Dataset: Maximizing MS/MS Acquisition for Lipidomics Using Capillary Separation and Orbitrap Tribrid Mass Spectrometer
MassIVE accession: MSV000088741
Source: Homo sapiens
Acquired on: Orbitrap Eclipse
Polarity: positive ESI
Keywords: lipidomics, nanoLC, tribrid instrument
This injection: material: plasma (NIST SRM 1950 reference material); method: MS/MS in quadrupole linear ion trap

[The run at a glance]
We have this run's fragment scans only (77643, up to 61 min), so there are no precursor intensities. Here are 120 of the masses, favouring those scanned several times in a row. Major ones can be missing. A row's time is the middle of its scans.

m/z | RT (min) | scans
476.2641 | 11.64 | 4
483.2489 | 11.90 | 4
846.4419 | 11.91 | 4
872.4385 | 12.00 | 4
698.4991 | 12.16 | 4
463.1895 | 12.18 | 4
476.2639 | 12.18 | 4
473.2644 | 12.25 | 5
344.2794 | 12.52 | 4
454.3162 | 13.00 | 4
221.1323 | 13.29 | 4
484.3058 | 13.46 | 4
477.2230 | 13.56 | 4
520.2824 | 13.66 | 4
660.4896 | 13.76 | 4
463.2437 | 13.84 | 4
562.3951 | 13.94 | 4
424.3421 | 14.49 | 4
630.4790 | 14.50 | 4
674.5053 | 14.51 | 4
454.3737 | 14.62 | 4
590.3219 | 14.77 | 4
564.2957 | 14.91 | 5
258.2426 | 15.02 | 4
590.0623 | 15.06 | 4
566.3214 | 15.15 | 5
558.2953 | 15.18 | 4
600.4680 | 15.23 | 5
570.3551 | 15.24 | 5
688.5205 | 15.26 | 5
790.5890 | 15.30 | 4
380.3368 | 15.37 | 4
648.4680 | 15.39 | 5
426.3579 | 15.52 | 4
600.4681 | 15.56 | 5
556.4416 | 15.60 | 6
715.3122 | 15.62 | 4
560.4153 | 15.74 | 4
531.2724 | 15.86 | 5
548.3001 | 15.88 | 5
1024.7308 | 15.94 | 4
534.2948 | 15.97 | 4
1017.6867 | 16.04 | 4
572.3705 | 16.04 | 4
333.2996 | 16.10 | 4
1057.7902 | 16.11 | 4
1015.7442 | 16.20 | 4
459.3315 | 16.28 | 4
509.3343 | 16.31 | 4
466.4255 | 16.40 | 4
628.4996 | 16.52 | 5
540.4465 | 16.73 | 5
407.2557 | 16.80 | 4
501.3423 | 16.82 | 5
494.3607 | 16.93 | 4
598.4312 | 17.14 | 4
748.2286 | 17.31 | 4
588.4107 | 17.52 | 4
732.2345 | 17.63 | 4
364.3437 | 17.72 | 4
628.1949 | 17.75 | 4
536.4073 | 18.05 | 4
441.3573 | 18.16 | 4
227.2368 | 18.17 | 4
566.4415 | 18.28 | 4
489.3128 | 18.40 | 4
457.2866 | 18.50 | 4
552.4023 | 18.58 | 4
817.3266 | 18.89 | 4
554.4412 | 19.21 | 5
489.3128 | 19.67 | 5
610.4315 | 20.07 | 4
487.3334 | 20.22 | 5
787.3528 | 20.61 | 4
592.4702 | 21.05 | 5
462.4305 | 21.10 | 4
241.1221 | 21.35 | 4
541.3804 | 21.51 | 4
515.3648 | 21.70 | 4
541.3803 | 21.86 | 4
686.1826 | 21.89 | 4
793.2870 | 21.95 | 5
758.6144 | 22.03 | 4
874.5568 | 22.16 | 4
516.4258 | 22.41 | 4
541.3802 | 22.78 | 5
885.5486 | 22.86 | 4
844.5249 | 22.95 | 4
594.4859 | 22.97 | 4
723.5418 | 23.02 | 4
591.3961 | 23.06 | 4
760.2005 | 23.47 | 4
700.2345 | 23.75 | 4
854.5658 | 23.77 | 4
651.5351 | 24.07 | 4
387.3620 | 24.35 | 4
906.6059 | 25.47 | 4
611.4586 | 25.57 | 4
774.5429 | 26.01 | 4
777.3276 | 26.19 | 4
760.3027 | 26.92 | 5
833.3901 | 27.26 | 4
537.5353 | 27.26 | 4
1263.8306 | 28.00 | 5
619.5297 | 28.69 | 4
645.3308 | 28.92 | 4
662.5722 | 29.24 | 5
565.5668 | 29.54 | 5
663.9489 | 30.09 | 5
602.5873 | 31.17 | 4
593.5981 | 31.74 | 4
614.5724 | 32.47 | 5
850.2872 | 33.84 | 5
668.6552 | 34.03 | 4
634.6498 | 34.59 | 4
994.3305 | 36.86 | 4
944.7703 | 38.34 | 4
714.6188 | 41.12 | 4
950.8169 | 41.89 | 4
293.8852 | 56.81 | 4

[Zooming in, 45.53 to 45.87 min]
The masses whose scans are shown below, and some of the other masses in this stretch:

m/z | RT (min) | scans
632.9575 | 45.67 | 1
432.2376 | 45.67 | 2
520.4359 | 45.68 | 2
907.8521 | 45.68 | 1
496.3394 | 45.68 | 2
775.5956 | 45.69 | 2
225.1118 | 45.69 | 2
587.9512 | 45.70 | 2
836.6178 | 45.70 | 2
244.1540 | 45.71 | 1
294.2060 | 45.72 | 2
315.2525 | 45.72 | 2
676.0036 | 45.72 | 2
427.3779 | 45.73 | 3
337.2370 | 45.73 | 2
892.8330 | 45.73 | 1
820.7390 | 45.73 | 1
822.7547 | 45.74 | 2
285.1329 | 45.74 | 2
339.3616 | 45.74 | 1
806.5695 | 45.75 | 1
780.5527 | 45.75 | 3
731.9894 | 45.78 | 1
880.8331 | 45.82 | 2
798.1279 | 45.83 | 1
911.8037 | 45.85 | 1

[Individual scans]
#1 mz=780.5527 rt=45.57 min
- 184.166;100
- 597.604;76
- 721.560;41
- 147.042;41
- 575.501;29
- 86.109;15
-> Best ion formula, uncertain: C42H80NNaO8P+. Likely class: Glycerophospholipids. This scan alone may not settle the call.
Fragment ions:
- 147.042 = C7H8NaO2+

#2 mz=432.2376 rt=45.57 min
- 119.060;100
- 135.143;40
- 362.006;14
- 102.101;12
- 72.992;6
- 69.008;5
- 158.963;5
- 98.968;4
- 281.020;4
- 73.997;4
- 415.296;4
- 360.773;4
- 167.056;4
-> No confident formula. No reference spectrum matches.

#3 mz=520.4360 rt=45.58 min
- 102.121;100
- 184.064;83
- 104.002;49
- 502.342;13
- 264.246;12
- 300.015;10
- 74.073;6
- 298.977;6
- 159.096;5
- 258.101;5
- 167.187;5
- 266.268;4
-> Best ion formula, uncertain: C32H58NO4+. This scan alone may not settle the call. Some main peaks are unassigned, so the spectrum may be mixed.

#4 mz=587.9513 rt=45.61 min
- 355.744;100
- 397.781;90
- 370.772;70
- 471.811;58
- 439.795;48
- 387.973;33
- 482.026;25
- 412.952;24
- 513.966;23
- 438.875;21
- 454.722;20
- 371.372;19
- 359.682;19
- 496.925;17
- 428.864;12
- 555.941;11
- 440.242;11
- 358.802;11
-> Likely inorganic or metal-containing ion.

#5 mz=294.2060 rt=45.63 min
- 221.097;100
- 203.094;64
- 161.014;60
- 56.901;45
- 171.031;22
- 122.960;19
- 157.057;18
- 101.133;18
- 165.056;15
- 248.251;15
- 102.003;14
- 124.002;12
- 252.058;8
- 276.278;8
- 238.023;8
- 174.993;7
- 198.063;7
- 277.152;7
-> Best ion formula, uncertain: C17H28NO3+. This scan alone may not settle the call. Some main peaks are unassigned, so the spectrum may be mixed.

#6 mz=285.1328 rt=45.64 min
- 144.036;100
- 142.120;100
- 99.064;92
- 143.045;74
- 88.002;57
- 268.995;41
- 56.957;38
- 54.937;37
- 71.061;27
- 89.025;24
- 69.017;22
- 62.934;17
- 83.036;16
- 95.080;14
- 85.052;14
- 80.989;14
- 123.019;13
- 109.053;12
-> No confident formula. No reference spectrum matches.

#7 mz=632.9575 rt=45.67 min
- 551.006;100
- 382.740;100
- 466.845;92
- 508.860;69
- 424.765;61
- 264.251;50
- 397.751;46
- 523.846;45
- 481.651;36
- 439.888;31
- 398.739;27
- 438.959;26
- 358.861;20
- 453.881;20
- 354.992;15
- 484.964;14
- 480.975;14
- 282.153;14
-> Likely inorganic or metal-containing ion.

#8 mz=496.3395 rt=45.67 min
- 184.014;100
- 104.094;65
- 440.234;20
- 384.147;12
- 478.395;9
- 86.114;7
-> Best ion formula, uncertain: C24H51NO7P+.

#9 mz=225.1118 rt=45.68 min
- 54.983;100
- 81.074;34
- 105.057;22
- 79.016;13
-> Ion formula C12H17O4+; adduct and structure open. This scan alone may not settle the call. Some main peaks are unassigned, so the spectrum may be mixed.

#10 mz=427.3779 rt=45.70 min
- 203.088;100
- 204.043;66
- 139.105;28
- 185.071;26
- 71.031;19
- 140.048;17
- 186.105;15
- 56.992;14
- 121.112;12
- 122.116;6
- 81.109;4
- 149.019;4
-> Ion formula C26H51O4+; adduct and structure open. This scan alone may not settle the call. Some main peaks are unassigned, so the spectrum may be mixed.

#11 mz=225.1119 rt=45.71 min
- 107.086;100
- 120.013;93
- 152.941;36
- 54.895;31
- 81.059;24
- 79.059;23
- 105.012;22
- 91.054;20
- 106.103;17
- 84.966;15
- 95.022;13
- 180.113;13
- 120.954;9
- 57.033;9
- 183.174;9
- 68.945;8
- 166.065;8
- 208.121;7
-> Best ion formula, uncertain: C12H17O4+. Some main peaks are unassigned, so the spectrum may be mixed.

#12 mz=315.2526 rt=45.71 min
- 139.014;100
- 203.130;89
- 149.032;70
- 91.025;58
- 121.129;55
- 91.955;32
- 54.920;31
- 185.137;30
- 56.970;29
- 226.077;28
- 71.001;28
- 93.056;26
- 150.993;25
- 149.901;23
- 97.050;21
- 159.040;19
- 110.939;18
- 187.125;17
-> No confident formula. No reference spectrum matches.

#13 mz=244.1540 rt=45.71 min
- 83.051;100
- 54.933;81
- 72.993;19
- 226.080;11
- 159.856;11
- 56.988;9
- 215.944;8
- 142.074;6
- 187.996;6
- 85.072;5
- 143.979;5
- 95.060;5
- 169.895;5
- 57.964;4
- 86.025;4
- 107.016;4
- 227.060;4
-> Best ion formula, uncertain: C12H22NO4+. This scan alone may not settle the call. Some main peaks are unassigned, so the spectrum may be mixed.

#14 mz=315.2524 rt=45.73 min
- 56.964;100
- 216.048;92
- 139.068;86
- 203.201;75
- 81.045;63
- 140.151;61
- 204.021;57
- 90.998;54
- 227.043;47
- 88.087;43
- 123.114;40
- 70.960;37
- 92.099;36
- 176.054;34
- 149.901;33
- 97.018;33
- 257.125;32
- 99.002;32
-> No confident formula. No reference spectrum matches.

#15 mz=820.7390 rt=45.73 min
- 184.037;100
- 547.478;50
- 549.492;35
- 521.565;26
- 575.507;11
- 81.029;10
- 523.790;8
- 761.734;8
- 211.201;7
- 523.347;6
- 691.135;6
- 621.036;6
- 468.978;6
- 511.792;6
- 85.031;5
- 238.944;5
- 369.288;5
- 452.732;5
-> Ion formula C51H98NO6+; adduct and structure open. Likely class: Glycerolipids.
Fragment ions:
- 761.734 = C50H97O4+ loss of CHNO2
- 521.565 = C36H73O+
- 184.037 = C8H8O5+•

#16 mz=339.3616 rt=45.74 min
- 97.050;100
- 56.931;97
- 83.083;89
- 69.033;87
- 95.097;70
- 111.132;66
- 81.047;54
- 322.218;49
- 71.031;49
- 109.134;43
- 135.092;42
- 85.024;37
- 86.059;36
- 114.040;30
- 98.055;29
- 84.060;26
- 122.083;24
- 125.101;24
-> No confident formula. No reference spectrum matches.

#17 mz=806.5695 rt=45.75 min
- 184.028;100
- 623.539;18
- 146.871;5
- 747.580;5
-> Best ion formula, uncertain: C46H81NO8P+.
Fragment ions:
- 623.539 = C42H71O3+
- 184.028 = C8H9O3P+•

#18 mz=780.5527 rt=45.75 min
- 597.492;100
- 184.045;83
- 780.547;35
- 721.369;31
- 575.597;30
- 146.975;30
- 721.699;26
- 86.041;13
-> Best ion formula, uncertain: C44H79NO8P+.

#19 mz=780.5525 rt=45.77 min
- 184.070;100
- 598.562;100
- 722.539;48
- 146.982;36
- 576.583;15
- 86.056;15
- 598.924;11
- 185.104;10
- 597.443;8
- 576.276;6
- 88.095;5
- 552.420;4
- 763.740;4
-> Best ion formula, uncertain: C44H79NO8P+.

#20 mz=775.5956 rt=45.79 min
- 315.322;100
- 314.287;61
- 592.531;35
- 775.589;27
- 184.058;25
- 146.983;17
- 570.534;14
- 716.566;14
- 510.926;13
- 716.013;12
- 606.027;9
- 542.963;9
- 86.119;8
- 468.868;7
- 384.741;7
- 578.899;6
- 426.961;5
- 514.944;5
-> Best ion formula, uncertain: C42H84N2O8P+.

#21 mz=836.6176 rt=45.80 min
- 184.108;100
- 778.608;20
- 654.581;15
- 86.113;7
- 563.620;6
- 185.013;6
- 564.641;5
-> Tentatively the lipid PC 40:5 (C48H86NO8P, [M+H]+).
Fragment ions:
- 778.608 = C46H85NO6P+ loss of C2H2O2
- 654.581 = C43H76NO3+
- 564.641 = C39H82N+

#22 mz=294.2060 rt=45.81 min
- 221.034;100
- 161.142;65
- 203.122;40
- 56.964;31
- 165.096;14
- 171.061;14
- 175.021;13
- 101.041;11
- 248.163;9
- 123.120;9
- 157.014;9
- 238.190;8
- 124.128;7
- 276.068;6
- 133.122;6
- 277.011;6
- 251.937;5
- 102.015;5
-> Best ion formula, uncertain: C17H28NO3+. This scan alone may not settle the call. Some main peaks are unassigned, so the spectrum may be mixed.

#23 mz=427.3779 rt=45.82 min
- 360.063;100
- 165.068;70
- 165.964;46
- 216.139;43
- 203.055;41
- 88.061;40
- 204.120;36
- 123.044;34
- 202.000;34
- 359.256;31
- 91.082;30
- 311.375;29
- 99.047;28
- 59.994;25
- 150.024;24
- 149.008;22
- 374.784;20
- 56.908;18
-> Ion formula C26H51O4+; adduct and structure open. This scan alone may not settle the call. Some main peaks are unassigned, so the spectrum may be mixed.

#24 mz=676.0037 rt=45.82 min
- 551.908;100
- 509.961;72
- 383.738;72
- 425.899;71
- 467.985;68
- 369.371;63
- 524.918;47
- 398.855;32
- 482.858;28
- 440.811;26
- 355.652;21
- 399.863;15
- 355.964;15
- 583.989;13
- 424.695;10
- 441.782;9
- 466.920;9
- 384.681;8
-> Likely inorganic or metal-containing ion.

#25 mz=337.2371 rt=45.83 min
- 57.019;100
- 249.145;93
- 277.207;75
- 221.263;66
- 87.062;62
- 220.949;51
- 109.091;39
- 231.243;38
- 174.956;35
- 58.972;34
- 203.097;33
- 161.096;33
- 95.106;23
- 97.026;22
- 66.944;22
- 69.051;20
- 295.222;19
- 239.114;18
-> Best ion formula, uncertain: C20H33O4+. Some main peaks are unassigned, so the spectrum may be mixed.

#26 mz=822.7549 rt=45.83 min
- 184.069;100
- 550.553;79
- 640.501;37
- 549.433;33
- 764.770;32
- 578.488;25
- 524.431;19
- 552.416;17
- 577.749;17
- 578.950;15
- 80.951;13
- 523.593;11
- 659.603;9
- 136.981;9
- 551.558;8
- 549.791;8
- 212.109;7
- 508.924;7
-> Best ion formula, uncertain: C51H100NO6+. Some main peaks are unassigned, so the spectrum may be mixed.

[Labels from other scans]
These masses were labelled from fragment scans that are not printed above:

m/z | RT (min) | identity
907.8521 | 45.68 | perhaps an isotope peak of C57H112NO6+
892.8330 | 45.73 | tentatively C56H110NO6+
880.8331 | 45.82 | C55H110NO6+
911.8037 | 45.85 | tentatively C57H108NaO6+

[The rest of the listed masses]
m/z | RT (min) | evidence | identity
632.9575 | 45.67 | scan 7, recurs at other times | probably an inorganic or metal-containing ion (perhaps background, or a peak's tail)
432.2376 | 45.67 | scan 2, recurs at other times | unknown (perhaps background, or a peak's tail)
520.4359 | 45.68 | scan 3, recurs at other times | tentatively C32H58NO4+ (the spectrum may be mixed) (perhaps background, or a peak's tail)
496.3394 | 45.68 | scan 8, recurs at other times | tentatively C24H51NO7P+ (perhaps background, or a peak's tail)
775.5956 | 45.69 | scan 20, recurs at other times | tentatively C42H84N2O8P+ (perhaps background, or a peak's tail)
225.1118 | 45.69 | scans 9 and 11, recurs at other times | probably C12H17O4+ (the spectrum may be mixed) (perhaps background, or a peak's tail)
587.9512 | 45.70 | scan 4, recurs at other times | probably an inorganic or metal-containing ion (perhaps background, or a peak's tail)
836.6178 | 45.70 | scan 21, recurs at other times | tentatively PC 40:5, C48H86NO8P [M+H]+ (perhaps background, or a peak's tail)
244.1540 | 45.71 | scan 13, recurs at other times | tentatively C12H22NO4+ (the spectrum may be mixed) (perhaps background, or a peak's tail)
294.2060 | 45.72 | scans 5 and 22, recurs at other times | tentatively C17H28NO3+ (the spectrum may be mixed) (perhaps background, or a peak's tail)
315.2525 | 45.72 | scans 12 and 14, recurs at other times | unknown (perhaps background, or a peak's tail)
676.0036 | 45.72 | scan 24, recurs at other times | probably an inorganic or metal-containing ion (perhaps background, or a peak's tail)
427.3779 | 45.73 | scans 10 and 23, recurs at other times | probably C26H51O4+ (the spectrum may be mixed) (perhaps background, or a peak's tail)
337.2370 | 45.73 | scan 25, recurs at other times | tentatively C20H33O4+ (the spectrum may be mixed) (perhaps background, or a peak's tail)
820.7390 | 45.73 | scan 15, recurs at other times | C51H98NO6+ (perhaps background, or a peak's tail)
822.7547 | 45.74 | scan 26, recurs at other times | tentatively C51H100NO6+ (the spectrum may be mixed) (perhaps background, or a peak's tail)
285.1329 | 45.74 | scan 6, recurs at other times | unknown (perhaps background, or a peak's tail)
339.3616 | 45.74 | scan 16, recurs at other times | unknown (perhaps background, or a peak's tail)
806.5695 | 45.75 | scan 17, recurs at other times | tentatively C46H81NO8P+ (perhaps background, or a peak's tail)
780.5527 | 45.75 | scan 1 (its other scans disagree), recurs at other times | tentatively C42H80NNaO8P+ (perhaps background, or a peak's tail)
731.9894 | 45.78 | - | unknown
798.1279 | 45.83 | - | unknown